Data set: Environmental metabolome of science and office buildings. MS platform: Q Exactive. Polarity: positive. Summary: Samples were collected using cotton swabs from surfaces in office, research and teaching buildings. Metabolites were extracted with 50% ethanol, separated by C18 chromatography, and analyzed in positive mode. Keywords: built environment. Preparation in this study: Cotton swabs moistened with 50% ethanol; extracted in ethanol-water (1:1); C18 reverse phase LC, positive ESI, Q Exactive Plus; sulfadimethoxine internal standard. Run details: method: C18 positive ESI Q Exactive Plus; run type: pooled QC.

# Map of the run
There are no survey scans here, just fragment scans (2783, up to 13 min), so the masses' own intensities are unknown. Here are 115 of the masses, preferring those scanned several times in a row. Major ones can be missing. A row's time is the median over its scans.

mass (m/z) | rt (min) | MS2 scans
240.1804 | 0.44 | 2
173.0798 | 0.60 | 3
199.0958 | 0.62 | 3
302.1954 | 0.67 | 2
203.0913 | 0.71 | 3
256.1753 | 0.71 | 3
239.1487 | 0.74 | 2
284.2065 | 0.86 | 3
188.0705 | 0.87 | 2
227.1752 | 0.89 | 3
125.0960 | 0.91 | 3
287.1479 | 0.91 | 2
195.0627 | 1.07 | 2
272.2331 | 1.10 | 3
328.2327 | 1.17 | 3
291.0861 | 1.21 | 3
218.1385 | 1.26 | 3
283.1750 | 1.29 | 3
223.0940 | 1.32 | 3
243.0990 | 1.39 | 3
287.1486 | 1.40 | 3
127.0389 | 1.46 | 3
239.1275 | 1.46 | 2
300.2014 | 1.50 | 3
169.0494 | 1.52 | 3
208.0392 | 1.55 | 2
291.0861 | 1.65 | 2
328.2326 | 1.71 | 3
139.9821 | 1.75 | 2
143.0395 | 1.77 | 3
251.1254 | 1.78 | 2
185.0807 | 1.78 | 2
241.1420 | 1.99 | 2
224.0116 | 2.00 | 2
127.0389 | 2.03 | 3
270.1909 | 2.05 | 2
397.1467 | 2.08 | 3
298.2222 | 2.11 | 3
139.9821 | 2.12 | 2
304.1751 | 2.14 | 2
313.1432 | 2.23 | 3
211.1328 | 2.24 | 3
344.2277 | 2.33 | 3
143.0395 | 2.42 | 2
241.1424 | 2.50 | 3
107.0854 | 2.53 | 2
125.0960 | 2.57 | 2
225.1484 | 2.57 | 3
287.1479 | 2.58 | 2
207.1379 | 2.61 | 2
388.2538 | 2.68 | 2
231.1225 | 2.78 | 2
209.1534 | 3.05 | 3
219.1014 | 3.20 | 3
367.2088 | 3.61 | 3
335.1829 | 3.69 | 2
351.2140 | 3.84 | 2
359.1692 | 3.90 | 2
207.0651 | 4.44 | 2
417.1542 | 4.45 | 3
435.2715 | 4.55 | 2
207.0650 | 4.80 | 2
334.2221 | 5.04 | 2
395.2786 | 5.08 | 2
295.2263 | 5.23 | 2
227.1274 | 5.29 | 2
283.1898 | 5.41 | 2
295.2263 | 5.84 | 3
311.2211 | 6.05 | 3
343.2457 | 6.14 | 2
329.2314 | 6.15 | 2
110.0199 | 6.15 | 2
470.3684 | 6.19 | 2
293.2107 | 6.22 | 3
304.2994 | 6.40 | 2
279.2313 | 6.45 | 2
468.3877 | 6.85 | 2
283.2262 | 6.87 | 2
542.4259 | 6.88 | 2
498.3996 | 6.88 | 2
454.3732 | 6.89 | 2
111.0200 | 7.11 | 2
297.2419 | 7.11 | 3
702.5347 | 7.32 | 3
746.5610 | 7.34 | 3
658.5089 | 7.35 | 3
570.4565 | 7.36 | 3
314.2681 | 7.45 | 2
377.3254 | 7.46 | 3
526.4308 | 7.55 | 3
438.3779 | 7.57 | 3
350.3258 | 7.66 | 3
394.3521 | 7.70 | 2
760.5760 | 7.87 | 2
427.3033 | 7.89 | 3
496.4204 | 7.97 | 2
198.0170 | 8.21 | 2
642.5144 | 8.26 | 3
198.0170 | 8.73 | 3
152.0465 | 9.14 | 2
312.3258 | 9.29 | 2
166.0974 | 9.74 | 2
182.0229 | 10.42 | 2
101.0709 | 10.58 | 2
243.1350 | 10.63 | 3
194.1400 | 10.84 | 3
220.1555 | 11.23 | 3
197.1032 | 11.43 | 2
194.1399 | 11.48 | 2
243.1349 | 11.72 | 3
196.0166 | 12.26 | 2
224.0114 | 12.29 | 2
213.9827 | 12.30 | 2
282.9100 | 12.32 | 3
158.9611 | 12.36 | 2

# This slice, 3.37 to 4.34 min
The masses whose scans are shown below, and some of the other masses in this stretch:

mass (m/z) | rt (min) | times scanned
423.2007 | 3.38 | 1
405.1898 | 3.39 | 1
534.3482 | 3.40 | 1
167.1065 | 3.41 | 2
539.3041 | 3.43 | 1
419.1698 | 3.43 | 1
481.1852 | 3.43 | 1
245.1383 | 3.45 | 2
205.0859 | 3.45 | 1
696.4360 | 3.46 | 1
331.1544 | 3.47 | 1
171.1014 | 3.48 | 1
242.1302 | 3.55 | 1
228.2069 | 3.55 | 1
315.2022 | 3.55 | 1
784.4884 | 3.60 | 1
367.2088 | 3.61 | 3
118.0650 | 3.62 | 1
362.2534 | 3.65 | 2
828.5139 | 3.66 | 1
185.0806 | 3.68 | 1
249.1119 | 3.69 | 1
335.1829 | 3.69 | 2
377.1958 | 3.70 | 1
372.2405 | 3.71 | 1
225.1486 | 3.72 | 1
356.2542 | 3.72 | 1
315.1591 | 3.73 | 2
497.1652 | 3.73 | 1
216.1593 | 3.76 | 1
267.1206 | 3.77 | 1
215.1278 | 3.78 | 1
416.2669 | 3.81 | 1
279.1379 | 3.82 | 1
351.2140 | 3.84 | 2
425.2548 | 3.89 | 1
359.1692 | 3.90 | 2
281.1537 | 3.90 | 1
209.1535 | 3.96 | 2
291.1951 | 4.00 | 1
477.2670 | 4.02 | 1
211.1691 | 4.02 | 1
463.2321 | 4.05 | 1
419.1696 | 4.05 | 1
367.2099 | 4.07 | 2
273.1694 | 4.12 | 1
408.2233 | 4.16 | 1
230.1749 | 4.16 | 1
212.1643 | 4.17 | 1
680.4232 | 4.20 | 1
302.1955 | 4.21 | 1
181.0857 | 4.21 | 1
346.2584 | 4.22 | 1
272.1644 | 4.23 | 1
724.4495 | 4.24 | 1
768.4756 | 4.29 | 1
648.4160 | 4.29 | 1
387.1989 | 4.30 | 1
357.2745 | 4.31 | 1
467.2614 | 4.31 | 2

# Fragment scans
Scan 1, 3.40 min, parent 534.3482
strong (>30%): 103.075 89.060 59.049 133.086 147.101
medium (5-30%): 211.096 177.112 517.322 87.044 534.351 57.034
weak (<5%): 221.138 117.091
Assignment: [M+NH4]+ of C23H48O12, probably COCCOCCOCCOCCOCCOCCOCCOCCOCCOCCOCCO. Class: Organooxygen compounds.
Peaks: 534.351 C23H52NO12+ (precursor); 517.322 C23H49O12+ (NH3 lost); 221.138 C10H21O5+; 211.096 C11H15O4+; 177.112 C8H17O4+; 147.101 C7H15O3+; 133.086 C6H13O3+; 117.091 C6H13O2+; 103.075 C5H11O2+; 89.060 C4H9O2+; 87.044 C4H7O2+; 59.049 C3H7O+; 57.034 C3H5O+
Ranked candidates for C23H48O12 [M+NH4]+: COCCOCCOCCOCCOCCOCCOCCOCCOCCOCCOCCO (0.72); not listed (0.28)

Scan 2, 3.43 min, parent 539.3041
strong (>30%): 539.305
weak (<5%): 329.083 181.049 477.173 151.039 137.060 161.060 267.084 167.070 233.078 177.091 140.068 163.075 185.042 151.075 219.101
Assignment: Elutes with scan 1, and together they fit one molecule, C23H48O12, as [M+NH4]+ there and [M+Na]+ here. That would make the ion C23H48NaO12+.
Peaks: 539.305 C23H48NaO12+ (precursor); 219.101 C13H15O3+; 181.049 C9H9O4+; 177.091 C11H13O2+; 167.070 C9H11O3+; 163.075 C10H11O2+; 161.060 C10H9O2+; 151.075 C9H11O2+; 151.039 C8H7O3+; 137.060 C8H9O2+

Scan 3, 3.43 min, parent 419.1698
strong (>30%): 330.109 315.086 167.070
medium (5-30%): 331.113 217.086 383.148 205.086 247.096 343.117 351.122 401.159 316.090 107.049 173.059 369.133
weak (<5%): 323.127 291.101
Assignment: [M+H]+ of C22H26O8; probably syringaresinol, COc1cc(C2OCC3C(c4cc(OC)c(O)c(OC)c4)OCC23)cc(OC)c1O or a near isomer.
Peaks: 401.159 C22H25O7+ (H2O lost); 383.148 C22H23O6+ (2 H2O lost); 369.133 C21H21O6+; 351.122 C21H19O5+; 343.117 C19H19O6+ (C3H8O2 lost); 330.109 C18H18O6+•; 323.127 C20H19O4+; 315.086 C17H15O6+; 291.101 C19H15O3+; 247.096 C14H15O4+; 217.086 C13H13O3+; 205.086 C12H13O3+; 173.059 C11H9O2+; 167.070 C9H11O3+; 107.049 C7H7O+
Ranked candidates for C22H26O8 [M+H]+: syringaresinol, COc1cc(C2OCC3C(c4cc(OC)c(O)c(OC)c4)OCC23)cc(OC)c1O (0.43); not listed (0.57)

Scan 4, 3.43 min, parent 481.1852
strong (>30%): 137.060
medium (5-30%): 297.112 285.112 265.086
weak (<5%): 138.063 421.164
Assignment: Tentative composition C27H29O8+.
Peaks: 421.164 C25H25O6+ (C2H4O2 lost); 297.112 C18H17O4+; 285.112 C17H17O4+; 265.086 C17H13O3+; 137.060 C8H9O2+

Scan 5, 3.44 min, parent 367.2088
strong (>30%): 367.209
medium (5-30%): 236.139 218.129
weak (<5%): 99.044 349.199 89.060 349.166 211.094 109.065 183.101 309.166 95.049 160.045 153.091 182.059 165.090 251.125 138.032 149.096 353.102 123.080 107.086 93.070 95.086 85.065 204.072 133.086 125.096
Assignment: The ion is C18H32NaO6+.

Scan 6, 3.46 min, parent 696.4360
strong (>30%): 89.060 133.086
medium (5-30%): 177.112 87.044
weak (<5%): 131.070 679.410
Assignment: [M+NH4]+ of C30H62O16, probably HO-PEG15-OH, OCCOCCOCCOCCOCCOCCOCCOCCOCCOCCOCCOCCOCCOCCOCCO.
Peaks: 679.410 C30H63O16+ (NH3 lost); 177.112 C8H17O4+; 133.086 C6H13O3+; 131.070 C6H11O3+; 89.060 C4H9O2+; 87.044 C4H7O2+
Ranked candidates for C30H62O16 [M+NH4]+: HO-PEG15-OH, OCCOCCOCCOCCOCCOCCOCCOCCOCCOCCOCCOCCOCCOCCOCCO (0.89); not listed (0.11)

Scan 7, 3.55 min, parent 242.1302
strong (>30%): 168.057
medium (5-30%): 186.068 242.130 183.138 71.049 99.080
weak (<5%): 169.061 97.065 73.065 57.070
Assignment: [M+H]+ of C13H20ClNO, probably threo-Dihydrobupropion, CC(NC(C)(C)C)C(O)c1cccc(Cl)c1.
Peaks: 242.130 C13H21ClNO+ (precursor); 186.068 C9H13ClNO+ (C4H8 lost); 168.057 C9H11ClN+ (C4H10O lost); 99.080 C6H11O+; 97.065 C6H9O+; 73.065 C4H9O+; 71.049 C4H7O+; 57.070 C4H9+
Ranked candidates for C13H20ClNO [M+H]+: threo-Dihydrobupropion, CC(NC(C)(C)C)C(O)c1cccc(Cl)c1 (0.80); CC(NC(C)(C)C)C(O)c1ccccc1Cl (in silico) (0.03); not listed (0.17)

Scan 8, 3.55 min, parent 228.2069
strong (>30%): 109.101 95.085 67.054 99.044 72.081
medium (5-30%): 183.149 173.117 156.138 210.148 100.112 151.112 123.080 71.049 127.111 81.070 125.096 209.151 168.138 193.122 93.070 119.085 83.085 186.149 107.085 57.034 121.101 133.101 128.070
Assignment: Tentative composition C12H26N3O+. This spectrum alone may not be enough to confirm it.
Peaks: 183.149 C10H19N2O+ (C2H7N lost); 168.138 C10H18NO+ (C2H8N2 lost); 156.138 C9H18NO+ (C3H8N2 lost); 127.111 C8H15O+; 125.096 C8H13O+; 123.080 C8H11O+; 121.101 C9H13+; 119.085 C9H11+; 109.101 C8H13+; 107.085 C8H11+; 100.112 C6H14N+; 95.085 C7H11+; 93.070 C7H9+; 83.085 C6H11+; 81.070 C6H9+; 72.081 C4H10N+; 71.049 C4H7O+; 67.054 C5H7+; 57.034 C3H5O+

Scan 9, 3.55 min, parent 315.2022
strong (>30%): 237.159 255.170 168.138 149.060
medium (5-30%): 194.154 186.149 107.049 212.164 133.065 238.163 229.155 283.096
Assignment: By mass alone: 168.138 C10H18NO+, 107.049 C7H7O+. Ranked ion formulas (unconfirmed): C14H27N4O4+, score 0.34. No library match.

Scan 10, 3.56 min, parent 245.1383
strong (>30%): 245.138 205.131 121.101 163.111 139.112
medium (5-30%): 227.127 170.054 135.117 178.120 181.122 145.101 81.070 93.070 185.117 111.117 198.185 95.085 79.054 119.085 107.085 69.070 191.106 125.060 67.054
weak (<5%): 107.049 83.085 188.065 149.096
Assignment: C12H21O5+; most likely C12H20O5 as [M+H]+. No structure assigned.
Peaks: 245.138 C12H21O5+ (precursor); 227.127 C12H19O4+ (H2O lost); 191.106 C12H15O2+ (3 H2O lost); 185.117 C10H17O3+ (C2H4O2 lost); 181.122 C11H17O2+ (CH2O2 + H2O lost); 163.111 C11H15O+; 149.096 C10H13O+; 145.101 C11H13+; 139.112 C9H15O+; 135.117 C10H15+; 125.060 C7H9O2+; 121.101 C9H13+; 119.085 C9H11+; 111.117 C8H15+; 107.085 C8H11+; 107.049 C7H7O+; 95.085 C7H11+; 93.070 C7H9+; 83.085 C6H11+; 81.070 C6H9+; 79.054 C6H7+; 69.070 C5H9+; 67.054 C5H7+

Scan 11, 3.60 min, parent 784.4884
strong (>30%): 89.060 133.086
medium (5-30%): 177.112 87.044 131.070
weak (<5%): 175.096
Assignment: [M+NH4]+ of C34H70O18, probably HO-PEG17-OH, OCCOCCOCCOCCOCCOCCOCCOCCOCCOCCOCCOCCOCCOCCOCCOCCOCCO. Class: Organooxygen compounds.
Peaks: 177.112 C8H17O4+; 175.096 C8H15O4+; 133.086 C6H13O3+; 131.070 C6H11O3+; 89.060 C4H9O2+; 87.044 C4H7O2+
Ranked candidates for C34H70O18 [M+NH4]+: HO-PEG17-OH, OCCOCCOCCOCCOCCOCCOCCOCCOCCOCCOCCOCCOCCOCCOCCOCCOCCO (0.87); not listed (0.13)

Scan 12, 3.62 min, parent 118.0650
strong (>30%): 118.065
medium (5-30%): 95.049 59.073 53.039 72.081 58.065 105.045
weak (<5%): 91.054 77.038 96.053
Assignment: The ion is C8H8N+.

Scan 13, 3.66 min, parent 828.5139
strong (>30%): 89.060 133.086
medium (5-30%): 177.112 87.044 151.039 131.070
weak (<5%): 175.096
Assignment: [M+NH4]+ of C36H74O19; best candidate, uncertain: OCCOCCOCCOCCOCCOCCOCCOCCOCCOCCOCCOCCOCCOCCOCCOCCOCCOCCO. Class: Organooxygen compounds.
Peaks: 177.112 C8H17O4+; 175.096 C8H15O4+; 151.039 C8H7O3+; 133.086 C6H13O3+; 131.070 C6H11O3+; 89.060 C4H9O2+; 87.044 C4H7O2+
Ranked candidates for C36H74O19 [M+NH4]+: OCCOCCOCCOCCOCCOCCOCCOCCOCCOCCOCCOCCOCCOCCOCCOCCOCCOCCO (0.70); not listed (0.30)

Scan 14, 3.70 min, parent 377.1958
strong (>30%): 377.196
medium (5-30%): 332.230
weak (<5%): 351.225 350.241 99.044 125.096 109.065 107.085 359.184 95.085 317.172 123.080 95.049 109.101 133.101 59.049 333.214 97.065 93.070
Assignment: Tentative composition C21H29O6+. This scan alone may not settle the call.

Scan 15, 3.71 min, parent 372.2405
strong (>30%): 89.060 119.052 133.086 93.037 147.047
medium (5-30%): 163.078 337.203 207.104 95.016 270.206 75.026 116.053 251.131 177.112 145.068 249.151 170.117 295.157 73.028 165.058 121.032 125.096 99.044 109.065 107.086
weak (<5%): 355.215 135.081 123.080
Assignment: Losses from the precursor: H2O + NH3 to 337.203. By mass alone: 170.117 C9H16NO2+, 133.086 C6H13O3+, 125.096 C8H13O+, 109.065 C7H9O+, 107.086 C8H11+, 99.044 C5H7O2+, 89.060 C4H9O2+, 73.028 C3H5O2+. No formula scored well. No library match.

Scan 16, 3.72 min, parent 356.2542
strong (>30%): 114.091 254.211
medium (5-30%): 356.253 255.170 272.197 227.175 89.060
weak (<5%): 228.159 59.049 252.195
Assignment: C18H34N3O4+; most likely C18H33N3O4 as [M+H]+. No structure assigned. This scan alone may not settle the call.
Peaks: 356.253 C18H34N3O4+ (precursor); 272.197 C13H26N3O3+ (C5H8O lost); 255.170 C13H23N2O3+; 254.211 C15H28NO2+; 252.195 C15H26NO2+; 228.159 C12H22NO3+; 227.175 C12H23N2O2+; 114.091 C6H12NO+; 59.049 C3H7O+

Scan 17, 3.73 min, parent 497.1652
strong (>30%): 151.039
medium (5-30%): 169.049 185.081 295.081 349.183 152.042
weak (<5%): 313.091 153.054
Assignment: [M+H]+ of C23H28O12; a weak lead is COc1cc(C(=O)OCC2OC(Oc3cc(OC)c(OC)c(OC)c3)C(O)C(O)C2O)ccc1O or something close to it. Class: Tannins.
Peaks: 313.091 C14H17O8+; 295.081 C14H15O7+; 185.081 C9H13O4+; 169.049 C8H9O4+; 153.054 C8H9O3+; 151.039 C8H7O3+

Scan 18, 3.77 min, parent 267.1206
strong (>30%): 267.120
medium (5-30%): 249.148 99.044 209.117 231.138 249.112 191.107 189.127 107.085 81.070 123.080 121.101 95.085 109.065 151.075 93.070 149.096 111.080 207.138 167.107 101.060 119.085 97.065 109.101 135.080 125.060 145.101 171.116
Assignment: C12H20NaO5+; most likely C12H20O5 as [M+Na]+. No structure assigned.
Peaks: 267.120 C12H20NaO5+ (precursor); 209.117 C12H17O3+; 191.107 C12H15O2+; 167.107 C10H15O2+; 151.075 C9H11O2+; 149.096 C10H13O+; 145.101 C11H13+; 135.080 C9H11O+; 125.060 C7H9O2+; 123.080 C8H11O+; 121.101 C9H13+; 119.085 C9H11+; 111.080 C7H11O+; 109.101 C8H13+; 109.065 C7H9O+; 107.085 C8H11+; 101.060 C5H9O2+; 99.044 C5H7O2+; 97.065 C6H9O+; 95.085 C7H11+; 93.070 C7H9+; 81.070 C6H9+

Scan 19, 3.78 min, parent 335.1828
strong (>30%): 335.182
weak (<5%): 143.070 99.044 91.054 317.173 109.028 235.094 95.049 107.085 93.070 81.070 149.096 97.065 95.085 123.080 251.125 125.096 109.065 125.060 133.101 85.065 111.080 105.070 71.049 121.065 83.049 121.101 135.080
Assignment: C17H28NaO5+; most likely C17H28O5 as [M+Na]+. No structure assigned.
Peaks: 335.182 C17H28NaO5+ (precursor); 251.125 C12H20NaO4+ (C5H8O lost); 235.094 C11H16NaO4+; 149.096 C10H13O+; 143.070 C7H11O3+; 135.080 C9H11O+; 133.101 C10H13+; 125.096 C8H13O+; 125.060 C7H9O2+; 123.080 C8H11O+; 121.101 C9H13+; 121.065 C8H9O+; 111.080 C7H11O+; 109.065 C7H9O+; 109.028 C6H5O2+; 107.085 C8H11+; 105.070 C8H9+; 99.044 C5H7O2+; 97.065 C6H9O+; 95.085 C7H11+; 95.049 C6H7O+; 93.070 C7H9+; 91.054 C7H7+; 85.065 C5H9O+; 83.049 C5H7O+; 81.070 C6H9+; 71.049 C4H7O+

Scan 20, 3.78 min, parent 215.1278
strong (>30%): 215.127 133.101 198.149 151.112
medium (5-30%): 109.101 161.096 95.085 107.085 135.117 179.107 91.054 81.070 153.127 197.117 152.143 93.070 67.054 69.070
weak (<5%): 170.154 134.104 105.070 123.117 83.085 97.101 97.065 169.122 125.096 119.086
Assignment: C11H19O4+; most likely C11H18O4 as [M+H]+. No structure assigned.
Peaks: 215.127 C11H19O4+ (precursor); 197.117 C11H17O3+ (H2O lost); 179.107 C11H15O2+ (2 H2O lost); 169.122 C10H17O2+ (CH2O2 lost); 161.096 C11H13O+ (3 H2O lost); 153.127 C10H17O+ (CH2O3 lost); 151.112 C10H15O+ (CH2O2 + H2O lost); 135.117 C10H15+ (CH4O4 lost); 133.101 C10H13+; 125.096 C8H13O+ (C3H6O3 lost); 123.117 C9H15+ (C2H4O4 lost); 119.086 C9H11+; 109.101 C8H13+; 107.085 C8H11+; 105.070 C8H9+; 97.101 C7H13+; 97.065 C6H9O+; 95.085 C7H11+; 93.070 C7H9+; 91.054 C7H7+; 83.085 C6H11+; 81.070 C6H9+; 69.070 C5H9+; 67.054 C5H7+

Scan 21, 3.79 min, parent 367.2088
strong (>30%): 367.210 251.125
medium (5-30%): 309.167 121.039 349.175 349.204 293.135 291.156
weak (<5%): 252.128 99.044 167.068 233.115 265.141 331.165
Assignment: C18H32NaO6+; most likely C18H32O6 as [M+Na]+. No structure assigned.
Peaks: 367.210 C18H32NaO6+ (precursor); 309.167 C15H26NaO5+ (C3H6O lost); 293.135 C14H22NaO5+ (C4H10O lost); 291.156 C15H24NaO4+ (C3H8O2 lost); 265.141 C13H22NaO4+; 251.125 C12H20NaO4+; 233.115 C12H18NaO3+; 167.068 C7H12NaO3+; 99.044 C5H7O2+

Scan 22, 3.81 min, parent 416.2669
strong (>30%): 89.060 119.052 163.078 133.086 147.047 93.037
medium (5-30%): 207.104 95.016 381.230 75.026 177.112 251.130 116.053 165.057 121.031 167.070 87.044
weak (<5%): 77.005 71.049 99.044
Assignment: Losses from the precursor: H2O + NH3 to 381.230. By mass alone: 133.086 C6H13O3+, 89.060 C4H9O2+, 87.044 C4H7O2+. No formula scored well. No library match.

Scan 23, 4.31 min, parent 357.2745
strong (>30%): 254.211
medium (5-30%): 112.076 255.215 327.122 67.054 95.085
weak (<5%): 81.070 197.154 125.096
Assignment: Tentative composition C19H37N2O4+.
Peaks: 254.211 C15H28NO2+; 197.154 C12H21O2+; 125.096 C8H13O+; 112.076 C6H10NO+; 95.085 C7H11+; 81.070 C6H9+; 67.054 C5H7+
Ranked candidates for C19H36N2O4 [M+H]+: CCCCCCCC(=O)CCCC(=O)NCCC[N+](C)(C)CC(=O)[O-] (in silico) (0.11); not listed (0.89)

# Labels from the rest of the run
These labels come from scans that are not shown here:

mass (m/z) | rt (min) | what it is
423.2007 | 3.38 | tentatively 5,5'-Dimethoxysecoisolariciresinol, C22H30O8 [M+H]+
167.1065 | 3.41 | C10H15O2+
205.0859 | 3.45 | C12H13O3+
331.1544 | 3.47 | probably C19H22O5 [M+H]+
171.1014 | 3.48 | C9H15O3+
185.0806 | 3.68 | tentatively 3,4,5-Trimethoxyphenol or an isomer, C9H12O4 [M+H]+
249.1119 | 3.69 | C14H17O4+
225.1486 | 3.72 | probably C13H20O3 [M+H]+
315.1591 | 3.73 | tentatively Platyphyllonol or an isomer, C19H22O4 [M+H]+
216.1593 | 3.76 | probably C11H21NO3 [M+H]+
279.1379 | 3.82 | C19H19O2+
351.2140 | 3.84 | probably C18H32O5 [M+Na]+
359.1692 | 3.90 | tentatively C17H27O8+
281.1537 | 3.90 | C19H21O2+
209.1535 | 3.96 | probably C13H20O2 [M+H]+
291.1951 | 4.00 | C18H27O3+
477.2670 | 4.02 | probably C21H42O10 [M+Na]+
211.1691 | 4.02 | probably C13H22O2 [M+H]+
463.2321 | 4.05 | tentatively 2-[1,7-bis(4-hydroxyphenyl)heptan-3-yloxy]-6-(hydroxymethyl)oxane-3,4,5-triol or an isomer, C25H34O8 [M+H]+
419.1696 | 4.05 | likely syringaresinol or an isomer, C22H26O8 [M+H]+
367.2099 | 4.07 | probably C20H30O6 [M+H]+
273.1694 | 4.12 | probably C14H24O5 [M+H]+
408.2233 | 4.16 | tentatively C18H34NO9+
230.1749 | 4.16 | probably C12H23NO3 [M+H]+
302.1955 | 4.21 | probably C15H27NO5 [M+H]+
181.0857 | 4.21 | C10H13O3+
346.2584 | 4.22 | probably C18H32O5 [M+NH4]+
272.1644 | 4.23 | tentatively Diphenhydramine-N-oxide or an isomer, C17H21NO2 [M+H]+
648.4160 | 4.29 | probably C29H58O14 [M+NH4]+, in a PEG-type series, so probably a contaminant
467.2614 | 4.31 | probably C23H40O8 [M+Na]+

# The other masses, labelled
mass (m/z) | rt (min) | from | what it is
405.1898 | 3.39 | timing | probably [M+H-H2O]+ of the molecule that gives 423.2007 (tentatively 5,5'-Dimethoxysecoisolariciresinol)
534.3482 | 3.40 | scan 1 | likely COCCOCCOCCOCCOCCOCCOCCOCCOCCOCCOCCO, C23H48O12 [M+NH4]+, usually a lab contaminant
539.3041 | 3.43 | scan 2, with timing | probably [M+Na]+ of the molecule that gives 534.3482 (likely COCCOCCOCCOCCOCCOCCOCCOCCOCCOCCOCCO), usually a lab contaminant
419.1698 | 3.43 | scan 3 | likely syringaresinol or an isomer, C22H26O8 [M+H]+
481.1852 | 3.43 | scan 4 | tentatively C27H29O8+
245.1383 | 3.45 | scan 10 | probably C12H20O5 [M+H]+
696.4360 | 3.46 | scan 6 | likely HO-PEG15-OH, C30H62O16 [M+NH4]+, usually a lab contaminant
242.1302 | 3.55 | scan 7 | likely threo-Dihydrobupropion, C13H20ClNO [M+H]+
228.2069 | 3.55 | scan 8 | tentatively C12H26N3O+
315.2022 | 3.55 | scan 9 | not assigned
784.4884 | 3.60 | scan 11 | likely HO-PEG17-OH, C34H70O18 [M+NH4]+, usually a lab contaminant
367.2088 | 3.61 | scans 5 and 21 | probably C18H32O6 [M+Na]+
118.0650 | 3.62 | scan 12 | probably C8H8N+
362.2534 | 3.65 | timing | probably [M+NH4]+ of the molecule that gives 367.2088 (C18H32O6)
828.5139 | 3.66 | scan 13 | tentatively OCCOCCOCCOCCOCCOCCOCCOCCOCCOCCOCCOCCOCCOCCOCCOCCOCCOCCO, C36H74O19 [M+NH4]+, usually a lab contaminant
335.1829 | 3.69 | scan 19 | probably C17H28O5 [M+Na]+
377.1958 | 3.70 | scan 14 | tentatively C21H29O6+
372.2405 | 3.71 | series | likely a PEG-type polymer or detergent, in a series with steps of C2H4O
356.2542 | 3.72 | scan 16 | probably C18H33N3O4 [M+H]+
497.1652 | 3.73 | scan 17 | tentatively COc1cc(C(=O)OCC2OC(Oc3cc(OC)c(OC)c(OC)c3)C(O)C(O)C2O)ccc1O or an isomer, C23H28O12 [M+H]+
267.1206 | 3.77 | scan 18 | probably C12H20O5 [M+Na]+
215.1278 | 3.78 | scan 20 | probably C11H18O4 [M+H]+
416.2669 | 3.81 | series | likely a PEG-type polymer or detergent, in a series with steps of C2H4O
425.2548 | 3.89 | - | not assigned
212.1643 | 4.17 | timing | probably [M+H-H2O]+ of the molecule that gives 230.1749 (C12H23NO3)
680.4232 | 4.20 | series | likely a PEG-type polymer or detergent, in a series with steps of C2H4O
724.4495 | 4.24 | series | likely a PEG-type polymer or detergent, in a series with steps of C2H4O
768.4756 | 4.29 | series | likely a PEG-type polymer or detergent, in a series with steps of C2H4O
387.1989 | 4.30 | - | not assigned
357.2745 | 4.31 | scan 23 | tentatively C19H37N2O4+

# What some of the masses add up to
- At 3.38 min, 2 masses probably come from one molecule, tentatively 5,5'-Dimethoxysecoisolariciresinol (C22H30O8): 423.2007 [M+H]+ and 405.1898 [M+H-H2O]+.
- At 3.40 min, 2 masses probably come from one molecule, likely COCCOCCOCCOCCOCCOCCOCCOCCOCCOCCOCCO (C23H48O12), usually a lab contaminant: 534.3482 [M+NH4]+ and 539.3041 [M+Na]+.
- At 3.61 min, 2 masses probably come from one molecule, C18H32O6: 367.2088 [M+Na]+ and 362.2534 [M+NH4]+.
- At 4.16 min, 2 masses probably come from one molecule, C12H23NO3: 230.1749 [M+H]+ and 212.1643 [M+H-H2O]+.